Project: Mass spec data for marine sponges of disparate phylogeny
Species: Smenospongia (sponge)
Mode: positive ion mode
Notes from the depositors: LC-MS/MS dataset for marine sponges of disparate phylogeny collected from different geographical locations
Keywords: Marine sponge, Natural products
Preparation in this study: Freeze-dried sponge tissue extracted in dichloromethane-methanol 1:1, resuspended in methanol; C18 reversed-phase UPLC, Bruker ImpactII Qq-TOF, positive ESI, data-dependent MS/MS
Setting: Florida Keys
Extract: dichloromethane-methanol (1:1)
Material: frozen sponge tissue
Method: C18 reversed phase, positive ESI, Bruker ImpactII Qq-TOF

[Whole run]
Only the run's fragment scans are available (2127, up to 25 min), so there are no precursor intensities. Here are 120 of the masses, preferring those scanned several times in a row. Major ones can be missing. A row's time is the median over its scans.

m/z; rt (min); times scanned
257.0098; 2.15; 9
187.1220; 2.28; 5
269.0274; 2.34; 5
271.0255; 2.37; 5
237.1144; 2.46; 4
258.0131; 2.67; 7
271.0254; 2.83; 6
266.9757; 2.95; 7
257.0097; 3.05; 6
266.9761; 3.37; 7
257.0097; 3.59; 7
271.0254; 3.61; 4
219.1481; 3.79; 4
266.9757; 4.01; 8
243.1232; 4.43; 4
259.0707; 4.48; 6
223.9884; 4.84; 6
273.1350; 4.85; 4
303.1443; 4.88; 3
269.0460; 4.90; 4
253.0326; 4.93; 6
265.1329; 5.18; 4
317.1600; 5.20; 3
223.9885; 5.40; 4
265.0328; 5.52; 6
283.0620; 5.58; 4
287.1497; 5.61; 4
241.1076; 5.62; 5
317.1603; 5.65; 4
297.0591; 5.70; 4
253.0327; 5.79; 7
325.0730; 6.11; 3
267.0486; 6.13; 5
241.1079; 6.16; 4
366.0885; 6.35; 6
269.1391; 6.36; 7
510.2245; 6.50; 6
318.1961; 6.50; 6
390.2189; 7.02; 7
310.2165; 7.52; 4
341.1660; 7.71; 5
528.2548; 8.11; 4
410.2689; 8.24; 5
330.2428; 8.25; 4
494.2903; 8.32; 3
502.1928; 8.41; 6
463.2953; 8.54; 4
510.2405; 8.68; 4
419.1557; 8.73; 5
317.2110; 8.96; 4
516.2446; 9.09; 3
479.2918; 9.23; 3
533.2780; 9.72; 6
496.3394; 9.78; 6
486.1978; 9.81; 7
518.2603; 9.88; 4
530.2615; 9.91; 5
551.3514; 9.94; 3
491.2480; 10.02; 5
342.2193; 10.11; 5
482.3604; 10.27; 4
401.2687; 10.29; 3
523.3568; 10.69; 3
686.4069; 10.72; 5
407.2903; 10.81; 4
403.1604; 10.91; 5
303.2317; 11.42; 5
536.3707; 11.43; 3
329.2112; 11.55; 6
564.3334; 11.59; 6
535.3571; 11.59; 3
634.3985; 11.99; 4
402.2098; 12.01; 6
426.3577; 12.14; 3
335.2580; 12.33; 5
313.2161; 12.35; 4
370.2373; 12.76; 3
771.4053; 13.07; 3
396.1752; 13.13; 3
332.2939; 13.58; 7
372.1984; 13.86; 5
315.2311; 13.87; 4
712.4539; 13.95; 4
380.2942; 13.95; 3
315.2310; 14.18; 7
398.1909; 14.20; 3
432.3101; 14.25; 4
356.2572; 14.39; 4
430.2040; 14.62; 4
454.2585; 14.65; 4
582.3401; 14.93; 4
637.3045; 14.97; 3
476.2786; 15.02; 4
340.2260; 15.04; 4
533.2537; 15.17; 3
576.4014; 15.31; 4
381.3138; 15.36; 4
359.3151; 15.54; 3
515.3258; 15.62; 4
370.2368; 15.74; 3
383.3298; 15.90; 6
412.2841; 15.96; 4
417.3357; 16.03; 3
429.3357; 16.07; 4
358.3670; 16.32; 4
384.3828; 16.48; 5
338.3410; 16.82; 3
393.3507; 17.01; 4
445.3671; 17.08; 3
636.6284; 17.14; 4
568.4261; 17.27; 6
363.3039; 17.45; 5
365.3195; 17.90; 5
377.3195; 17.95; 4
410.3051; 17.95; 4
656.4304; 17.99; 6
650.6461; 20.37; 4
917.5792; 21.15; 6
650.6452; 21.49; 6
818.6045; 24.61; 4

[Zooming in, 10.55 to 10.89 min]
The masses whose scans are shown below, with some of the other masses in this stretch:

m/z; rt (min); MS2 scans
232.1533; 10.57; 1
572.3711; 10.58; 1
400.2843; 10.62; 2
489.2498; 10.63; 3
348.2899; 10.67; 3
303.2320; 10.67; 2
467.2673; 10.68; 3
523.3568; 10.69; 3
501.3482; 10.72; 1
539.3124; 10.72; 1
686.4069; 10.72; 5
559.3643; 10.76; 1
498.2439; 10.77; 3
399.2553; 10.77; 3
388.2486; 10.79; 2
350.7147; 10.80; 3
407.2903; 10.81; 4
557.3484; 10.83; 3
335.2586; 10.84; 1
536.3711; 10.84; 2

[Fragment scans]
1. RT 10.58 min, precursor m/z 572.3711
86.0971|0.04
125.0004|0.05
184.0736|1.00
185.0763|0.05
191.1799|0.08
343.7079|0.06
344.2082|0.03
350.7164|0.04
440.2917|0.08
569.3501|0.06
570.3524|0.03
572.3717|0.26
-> Likely the lipid LPC 22:4 (C30H54NO7P, [M+H]+).
Annotated peaks:
572.3717: precursor
440.2917: C24H43NO4P+
184.0736: C5H15NO4P+
125.0004: C2H6O4P+
86.0971: C5H12N+

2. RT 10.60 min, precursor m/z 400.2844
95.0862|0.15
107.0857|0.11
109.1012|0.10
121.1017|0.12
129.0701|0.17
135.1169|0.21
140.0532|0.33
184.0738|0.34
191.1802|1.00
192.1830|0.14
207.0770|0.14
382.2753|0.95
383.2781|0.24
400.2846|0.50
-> Neutral losses: H2O to 382.2753. Small ions: 135.1169 C10H15+, 129.0701 C10H9+, 121.1017 C9H13+, 109.1012 C8H13+, 107.0857 C8H11+, 95.0862 C7H11+.

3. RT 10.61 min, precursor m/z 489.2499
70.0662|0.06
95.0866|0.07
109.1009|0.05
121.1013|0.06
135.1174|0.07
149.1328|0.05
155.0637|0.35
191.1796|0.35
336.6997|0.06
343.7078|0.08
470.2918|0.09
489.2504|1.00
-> [M+Na]+ of C25H39ClN2O4; best candidate, uncertain: Smenamide D, COC1=CC(=O)N(C(=O)C(C)=CC(C)CCC(=CCl)CCCN(C)C(C)=O)C1CC(C)C. Likely class: Carboxylic acids and derivatives. This ion alone may not settle the call.
Annotated peaks:
489.2504: precursor
149.1328: C11H17+
135.1174: C10H15+
121.1013: C9H13+
109.1009: C8H13+
95.0866: C7H11+
70.0662: C4H8N+

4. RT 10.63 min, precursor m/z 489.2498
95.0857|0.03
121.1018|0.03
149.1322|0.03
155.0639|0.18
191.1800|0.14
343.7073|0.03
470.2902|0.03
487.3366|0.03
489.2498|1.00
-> Composition C25H39ClN2NaO4+; not identified further. This ion alone may not settle the call.

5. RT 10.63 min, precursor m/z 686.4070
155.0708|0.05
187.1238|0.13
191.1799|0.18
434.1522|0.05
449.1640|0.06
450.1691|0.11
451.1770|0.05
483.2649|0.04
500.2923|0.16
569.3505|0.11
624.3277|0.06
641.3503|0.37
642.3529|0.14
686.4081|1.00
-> Neutral losses: C2H7N to 641.3503. Small ions: 155.0708 C8H11O3+.

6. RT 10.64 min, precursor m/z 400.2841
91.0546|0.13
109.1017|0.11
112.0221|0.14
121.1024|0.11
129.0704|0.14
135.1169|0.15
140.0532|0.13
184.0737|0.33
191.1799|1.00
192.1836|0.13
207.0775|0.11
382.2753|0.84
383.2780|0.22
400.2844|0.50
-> Neutral losses: H2O to 382.2753. Small ions: 135.1169 C10H15+, 129.0704 C10H9+, 109.1017 C8H13+, 91.0546 C7H7+.

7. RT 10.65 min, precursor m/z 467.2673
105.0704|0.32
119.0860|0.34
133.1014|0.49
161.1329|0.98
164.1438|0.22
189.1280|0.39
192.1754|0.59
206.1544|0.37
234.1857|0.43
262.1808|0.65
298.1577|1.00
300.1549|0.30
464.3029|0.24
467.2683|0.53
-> Comes out with scan 3, and the two masses fit one molecule, C25H39ClN2O4, as [M+Na]+ there and [M+H]+ here. That would make the ion C25H40ClN2O4+.
Ranked candidates for C25H39ClN2O4 [M+H]+:
Smenamide D, COC1=CC(=O)N(C(=O)C(C)=CC(C)CCC(=CCl)CCCN(C)C(C)=O)C1CC(C)C, p=0.28
something else, p=0.72
Annotated peaks:
467.2683: precursor
298.1577: C16H25ClNO2+
262.1808: C16H24NO2+
234.1857: C15H24NO+
206.1544: C13H20NO+
192.1754: C13H22N+
189.1280: C13H17O+
164.1438: C11H18N+
161.1329: C12H17+
133.1014: C10H13+
119.0860: C9H11+
105.0704: C8H9+

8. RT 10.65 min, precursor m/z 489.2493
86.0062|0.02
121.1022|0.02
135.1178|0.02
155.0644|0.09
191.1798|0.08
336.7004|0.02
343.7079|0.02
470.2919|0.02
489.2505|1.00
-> Composition C25H39ClN2NaO4+; not identified further. This ion alone may not settle the call.

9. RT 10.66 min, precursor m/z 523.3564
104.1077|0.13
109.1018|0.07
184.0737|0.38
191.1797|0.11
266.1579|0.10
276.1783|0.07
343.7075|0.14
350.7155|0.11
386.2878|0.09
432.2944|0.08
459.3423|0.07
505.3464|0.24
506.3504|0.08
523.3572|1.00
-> Neutral losses: H2O to 505.3464, CH2O2 + H2O to 459.3423, C3H9NO2 to 432.2944. Small ions: 109.1018 C8H13+, 104.1077 C5H14NO+.

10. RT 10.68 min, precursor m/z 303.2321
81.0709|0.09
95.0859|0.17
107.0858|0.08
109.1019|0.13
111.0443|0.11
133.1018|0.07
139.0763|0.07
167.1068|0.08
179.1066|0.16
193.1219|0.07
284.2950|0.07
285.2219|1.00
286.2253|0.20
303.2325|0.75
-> Composition C20H31O2+; not identified further.
Annotated peaks:
303.2325: precursor
285.2219: C20H29O+ loss of H2O
193.1219: C12H17O2+
179.1066: C11H15O2+
167.1068: C10H15O2+
139.0763: C8H11O2+
133.1018: C10H13+
111.0443: C6H7O2+
109.1019: C8H13+
107.0858: C8H11+
95.0859: C7H11+
81.0709: C6H9+

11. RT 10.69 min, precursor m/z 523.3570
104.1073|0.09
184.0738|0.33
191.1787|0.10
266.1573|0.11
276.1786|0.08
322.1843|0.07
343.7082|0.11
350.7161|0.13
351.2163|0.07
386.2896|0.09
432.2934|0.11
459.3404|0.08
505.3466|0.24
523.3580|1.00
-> Tentative composition C26H53NO7P+. The selected precursor is its M+1 isotope peak.

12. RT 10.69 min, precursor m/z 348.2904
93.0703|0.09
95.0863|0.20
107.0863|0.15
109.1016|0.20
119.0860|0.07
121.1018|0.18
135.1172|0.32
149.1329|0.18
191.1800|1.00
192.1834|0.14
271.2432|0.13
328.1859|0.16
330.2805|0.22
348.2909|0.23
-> Composition C22H38NO2+; not identified further.
Annotated peaks:
348.2909: precursor
330.2805: C22H36NO+ loss of H2O
271.2432: C20H31+ loss of C2H7NO2
149.1329: C11H17+
135.1172: C10H15+
121.1018: C9H13+
119.0860: C9H11+
109.1016: C8H13+
107.0863: C8H11+
95.0863: C7H11+
93.0703: C7H9+

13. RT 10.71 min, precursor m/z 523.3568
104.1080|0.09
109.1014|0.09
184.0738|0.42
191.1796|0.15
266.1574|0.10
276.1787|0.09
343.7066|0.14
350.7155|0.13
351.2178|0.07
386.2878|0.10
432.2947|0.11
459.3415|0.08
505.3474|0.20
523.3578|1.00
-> Neutral losses: H2O to 505.3474, CH2O2 + H2O to 459.3415, C3H9NO2 to 432.2947. Small ions: 109.1014 C8H13+, 104.1080 C5H14NO+.

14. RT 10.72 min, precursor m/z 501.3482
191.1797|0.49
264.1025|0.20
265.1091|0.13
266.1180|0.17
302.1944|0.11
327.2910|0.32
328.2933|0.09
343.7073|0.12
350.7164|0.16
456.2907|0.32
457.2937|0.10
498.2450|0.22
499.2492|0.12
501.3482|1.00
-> Neutral losses: C2H7N to 456.2907.

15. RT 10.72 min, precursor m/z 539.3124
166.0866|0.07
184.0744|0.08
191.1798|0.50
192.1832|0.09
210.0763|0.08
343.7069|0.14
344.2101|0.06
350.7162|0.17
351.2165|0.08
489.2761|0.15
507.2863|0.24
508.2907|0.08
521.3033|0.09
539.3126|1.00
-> Neutral losses: H2O to 521.3033, CH4O to 507.2863.

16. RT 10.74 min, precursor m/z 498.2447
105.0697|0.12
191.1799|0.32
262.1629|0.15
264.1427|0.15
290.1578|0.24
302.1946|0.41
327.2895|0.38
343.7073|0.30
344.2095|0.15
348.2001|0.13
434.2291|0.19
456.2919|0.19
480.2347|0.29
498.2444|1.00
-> Neutral losses: H2O to 480.2347, CH2O2 + H2O to 434.2291. Ranked ion formulas (unconfirmed): C26H37NNaO7+ 0.62. Top candidate: [M+Na]+ of C26H37NO7. Under C26H37NNaO7+: fragment formulas: 480.2347 C26H35NNaO6+, 434.2291 C25H33NNaO4+, 264.1427 C11H22NO6+, 262.1629 C12H24NO5+, 105.0697 C8H9+.

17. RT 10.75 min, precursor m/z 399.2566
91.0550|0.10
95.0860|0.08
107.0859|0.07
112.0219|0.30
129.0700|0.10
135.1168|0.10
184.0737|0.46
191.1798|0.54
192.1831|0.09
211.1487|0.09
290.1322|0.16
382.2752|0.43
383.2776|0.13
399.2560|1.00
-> Small ions: 135.1168 C10H15+, 129.0700 C10H9+, 107.0859 C8H11+, 95.0860 C7H11+, 91.0550 C7H7+.

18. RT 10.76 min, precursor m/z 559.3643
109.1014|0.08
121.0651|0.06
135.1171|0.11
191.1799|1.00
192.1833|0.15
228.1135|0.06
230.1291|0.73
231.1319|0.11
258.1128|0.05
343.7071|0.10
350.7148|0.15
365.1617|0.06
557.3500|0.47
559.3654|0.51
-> Small ions: 135.1171 C10H15+, 109.1014 C8H13+.

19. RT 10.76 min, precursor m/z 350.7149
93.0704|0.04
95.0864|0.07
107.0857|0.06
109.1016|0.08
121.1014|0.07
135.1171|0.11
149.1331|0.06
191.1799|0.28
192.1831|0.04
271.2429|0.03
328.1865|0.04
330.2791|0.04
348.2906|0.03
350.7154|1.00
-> Small ions: 149.1331 C11H17+, 135.1171 C10H15+, 121.1014 C9H13+, 109.1016 C8H13+, 107.0857 C8H11+, 95.0864 C7H11+, 93.0704 C7H9+.

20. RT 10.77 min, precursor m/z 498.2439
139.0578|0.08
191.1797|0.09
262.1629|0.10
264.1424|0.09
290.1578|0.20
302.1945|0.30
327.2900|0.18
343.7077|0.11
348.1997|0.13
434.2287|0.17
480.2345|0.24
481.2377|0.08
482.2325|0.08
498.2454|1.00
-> Neutral losses: H2O to 480.2345, CH2O2 + H2O to 434.2287. Ranked ion formulas (unconfirmed): C23H36N3O9+ 0.24.

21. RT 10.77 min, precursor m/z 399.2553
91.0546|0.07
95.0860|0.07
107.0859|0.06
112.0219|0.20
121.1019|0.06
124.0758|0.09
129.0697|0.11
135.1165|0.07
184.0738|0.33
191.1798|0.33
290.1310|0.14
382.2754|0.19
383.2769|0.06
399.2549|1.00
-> Small ions: 135.1165 C10H15+, 129.0697 C10H9+, 121.1019 C9H13+, 107.0859 C8H11+, 95.0860 C7H11+, 91.0546 C7H7+.

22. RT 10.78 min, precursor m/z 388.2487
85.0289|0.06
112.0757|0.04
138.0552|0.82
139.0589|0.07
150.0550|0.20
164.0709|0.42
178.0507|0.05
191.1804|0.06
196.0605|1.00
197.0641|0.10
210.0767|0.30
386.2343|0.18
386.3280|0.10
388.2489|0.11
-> Composition C23H34NO4+; not identified further. May be an in-source fragment.
Annotated peaks:
388.2489: precursor
210.0767: C10H12NO4+
196.0605: C9H10NO4+
178.0507: C9H8NO3+
164.0709: C9H10NO2+
150.0550: C8H8NO2+
138.0552: C7H8NO2+
112.0757: C6H10NO+
85.0289: C4H5O2+

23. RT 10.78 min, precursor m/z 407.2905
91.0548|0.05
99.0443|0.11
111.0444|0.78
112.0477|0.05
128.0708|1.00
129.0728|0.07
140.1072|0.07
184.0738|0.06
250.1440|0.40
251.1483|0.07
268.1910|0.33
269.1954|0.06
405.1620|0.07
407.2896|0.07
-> [M+H]+ of C23H38N2O4, probably Ypaoamide B, COC(=CC(=O)N1C(=O)C=CC1CC(C)C)CCNC(=O)CCCCC(C)(C)C.
Ranked candidates for C23H38N2O4 [M+H]+:
Ypaoamide B, COC(=CC(=O)N1C(=O)C=CC1CC(C)C)CCNC(=O)CCCCC(C)(C)C, p=0.74
something else, p=0.26
Annotated peaks:
407.2896: precursor
268.1910: C15H26NO3+ from *C(=O)C=C(CCNC(=O)CCCCC(C)(C)C)OC
250.1440: C14H20NO3+ from *CCC(=CC(=O)N1C(=O)C=CC1CC(C)C)OC
140.1072: C8H14NO+ from *N1C(=O)C=CC1CC(C)C
128.0708: C6H10NO2+
111.0444: C6H7O2+
99.0443: C5H7O2+
91.0548: C7H7+

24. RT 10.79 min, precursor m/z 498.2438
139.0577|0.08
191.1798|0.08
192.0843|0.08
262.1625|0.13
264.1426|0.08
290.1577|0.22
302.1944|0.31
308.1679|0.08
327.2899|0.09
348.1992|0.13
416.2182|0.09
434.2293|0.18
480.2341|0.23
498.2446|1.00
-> Neutral losses: H2O to 480.2341, CH2O2 + H2O to 434.2293. Ranked ion formulas (unconfirmed): C25H41NO5PS+ 0.11.

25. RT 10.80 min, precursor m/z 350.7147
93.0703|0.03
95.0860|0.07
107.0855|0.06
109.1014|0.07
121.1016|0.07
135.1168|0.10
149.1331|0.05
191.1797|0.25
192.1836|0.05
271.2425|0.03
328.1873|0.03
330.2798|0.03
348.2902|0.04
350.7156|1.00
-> Small ions: 149.1331 C11H17+, 135.1168 C10H15+, 121.1016 C9H13+, 109.1014 C8H13+, 107.0855 C8H11+, 95.0860 C7H11+, 93.0703 C7H9+.

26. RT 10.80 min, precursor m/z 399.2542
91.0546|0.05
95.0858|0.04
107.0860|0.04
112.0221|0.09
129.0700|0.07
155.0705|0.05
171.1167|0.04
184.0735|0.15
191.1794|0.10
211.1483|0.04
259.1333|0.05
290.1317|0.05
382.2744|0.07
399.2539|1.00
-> Small ions: 171.1167 C13H15+, 129.0700 C10H9+, 107.0860 C8H11+, 95.0858 C7H11+, 91.0546 C7H7+.

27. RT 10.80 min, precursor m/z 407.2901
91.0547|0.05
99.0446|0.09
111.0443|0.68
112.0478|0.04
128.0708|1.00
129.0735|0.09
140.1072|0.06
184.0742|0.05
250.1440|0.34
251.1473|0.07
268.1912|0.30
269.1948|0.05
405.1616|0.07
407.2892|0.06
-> [M+H]+ of C23H38N2O4; best candidate, uncertain: Ypaoamide B, COC(=CC(=O)N1C(=O)C=CC1CC(C)C)CCNC(=O)CCCCC(C)(C)C. Likely class: Carboxylic acids and derivatives.
Ranked candidates for C23H38N2O4 [M+H]+:
Ypaoamide B, COC(=CC(=O)N1C(=O)C=CC1CC(C)C)CCNC(=O)CCCCC(C)(C)C, p=0.59
something else, p=0.41
Annotated peaks:
407.2892: precursor
268.1912: C15H26NO3+
250.1440: C14H20NO3+
140.1072: C8H14NO+
128.0708: C6H10NO2+
111.0443: C6H7O2+
99.0446: C5H7O2+
91.0547: C7H7+

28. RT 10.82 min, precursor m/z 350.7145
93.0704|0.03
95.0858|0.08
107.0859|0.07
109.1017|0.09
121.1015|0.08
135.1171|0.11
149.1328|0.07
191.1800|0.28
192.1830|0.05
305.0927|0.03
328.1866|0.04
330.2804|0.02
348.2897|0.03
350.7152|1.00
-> Small ions: 149.1328 C11H17+, 135.1171 C10H15+, 121.1015 C9H13+, 109.1017 C8H13+, 107.0859 C8H11+, 95.0858 C7H11+, 93.0704 C7H9+.

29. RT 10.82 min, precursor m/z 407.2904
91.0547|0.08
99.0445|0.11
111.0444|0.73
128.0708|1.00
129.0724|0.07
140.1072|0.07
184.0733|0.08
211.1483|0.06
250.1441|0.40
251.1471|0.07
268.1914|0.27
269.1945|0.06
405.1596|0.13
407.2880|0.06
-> [M+H]+ of C23H38N2O4; best candidate, uncertain: Ypaoamide B, COC(=CC(=O)N1C(=O)C=CC1CC(C)C)CCNC(=O)CCCCC(C)(C)C.
Ranked candidates for C23H38N2O4 [M+H]+:
Ypaoamide B, COC(=CC(=O)N1C(=O)C=CC1CC(C)C)CCNC(=O)CCCCC(C)(C)C, p=0.59
something else, p=0.41
Annotated peaks:
407.2880: precursor
268.1914: C15H26NO3+
250.1441: C14H20NO3+
211.1483: C16H19+
140.1072: C8H14NO+
128.0708: C6H10NO2+
111.0444: C6H7O2+
99.0445: C5H7O2+
91.0547: C7H7+

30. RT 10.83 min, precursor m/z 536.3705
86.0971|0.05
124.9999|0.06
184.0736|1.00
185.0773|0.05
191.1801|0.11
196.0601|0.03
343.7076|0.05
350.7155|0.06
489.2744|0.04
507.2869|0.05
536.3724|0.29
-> C27H55NO7P+; most likely C27H54NO7P as [M+H]+. No structure assigned. Likely class: Glycerophospholipids.
Annotated peaks:
536.3724: precursor
184.0736: C5H15NO4P+
124.9999: C2H6O4P+
86.0971: C5H12N+

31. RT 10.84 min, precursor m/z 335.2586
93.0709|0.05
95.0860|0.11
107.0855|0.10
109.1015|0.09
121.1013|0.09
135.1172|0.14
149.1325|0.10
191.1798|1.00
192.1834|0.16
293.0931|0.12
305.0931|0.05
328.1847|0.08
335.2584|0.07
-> Composition C21H35O3+; not identified further.
Annotated peaks:
335.2584: precursor
149.1325: C11H17+
135.1172: C10H15+
121.1013: C9H13+
109.1015: C8H13+
107.0855: C8H11+
95.0860: C7H11+
93.0709: C7H9+

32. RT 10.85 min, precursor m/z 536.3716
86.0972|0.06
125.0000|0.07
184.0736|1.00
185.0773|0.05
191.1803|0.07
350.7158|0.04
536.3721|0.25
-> C27H55NO7P+; most likely C27H54NO7P as [M+H]+. No structure assigned. Likely class: Glycerophospholipids.
Annotated peaks:
536.3721: precursor
184.0736: C5H15NO4P+
125.0000: C2H6O4P+
86.0972: C5H12N+

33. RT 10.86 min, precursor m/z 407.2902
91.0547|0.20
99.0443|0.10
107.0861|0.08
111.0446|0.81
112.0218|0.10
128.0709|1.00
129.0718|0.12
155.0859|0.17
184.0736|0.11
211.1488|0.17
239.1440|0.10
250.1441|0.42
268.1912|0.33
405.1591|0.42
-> [M+H]+ of C23H38N2O4; best candidate, uncertain: Ypaoamide B, COC(=CC(=O)N1C(=O)C=CC1CC(C)C)CCNC(=O)CCCCC(C)(C)C. Likely class: Carboxylic acids and derivatives.
Ranked candidates for C23H38N2O4 [M+H]+:
Ypaoamide B, COC(=CC(=O)N1C(=O)C=CC1CC(C)C)CCNC(=O)CCCCC(C)(C)C, p=0.59
something else, p=0.41
Annotated peaks:
268.1912: C15H26NO3+
250.1441: C14H20NO3+
211.1488: C16H19+
155.0859: C12H11+
128.0709: C6H10NO2+
111.0446: C6H7O2+
107.0861: C8H11+
99.0443: C5H7O2+
91.0547: C7H7+

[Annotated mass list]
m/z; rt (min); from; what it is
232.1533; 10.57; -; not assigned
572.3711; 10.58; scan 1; likely LPC 22:4, C30H54NO7P [M+H]+
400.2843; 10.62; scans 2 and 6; not assigned
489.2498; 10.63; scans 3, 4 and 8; tentatively Smenamide D, C25H39ClN2O4 [M+Na]+
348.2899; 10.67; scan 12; C22H38NO2+
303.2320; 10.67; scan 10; C20H31O2+
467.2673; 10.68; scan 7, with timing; probably [M+H]+ of the molecule that gives 489.2498 (tentatively Smenamide D)
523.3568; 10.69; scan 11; perhaps an isotope peak of C26H53NO7P+
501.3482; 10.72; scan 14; not assigned
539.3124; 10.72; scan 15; not assigned
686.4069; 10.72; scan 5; not assigned
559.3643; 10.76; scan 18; not assigned
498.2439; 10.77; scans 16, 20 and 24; not assigned
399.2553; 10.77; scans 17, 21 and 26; not assigned
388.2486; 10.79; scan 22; C23H34NO4+
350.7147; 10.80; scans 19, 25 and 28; not assigned
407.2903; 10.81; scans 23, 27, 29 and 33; likely Ypaoamide B, C23H38N2O4 [M+H]+
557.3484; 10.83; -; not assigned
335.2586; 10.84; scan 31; C21H35O3+
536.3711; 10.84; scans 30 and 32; probably C27H54NO7P [M+H]+

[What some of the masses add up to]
- At 10.63 min, 2 masses probably come from one molecule, tentatively Smenamide D (C25H39ClN2O4): 489.2498 [M+Na]+ and 467.2673 [M+H]+.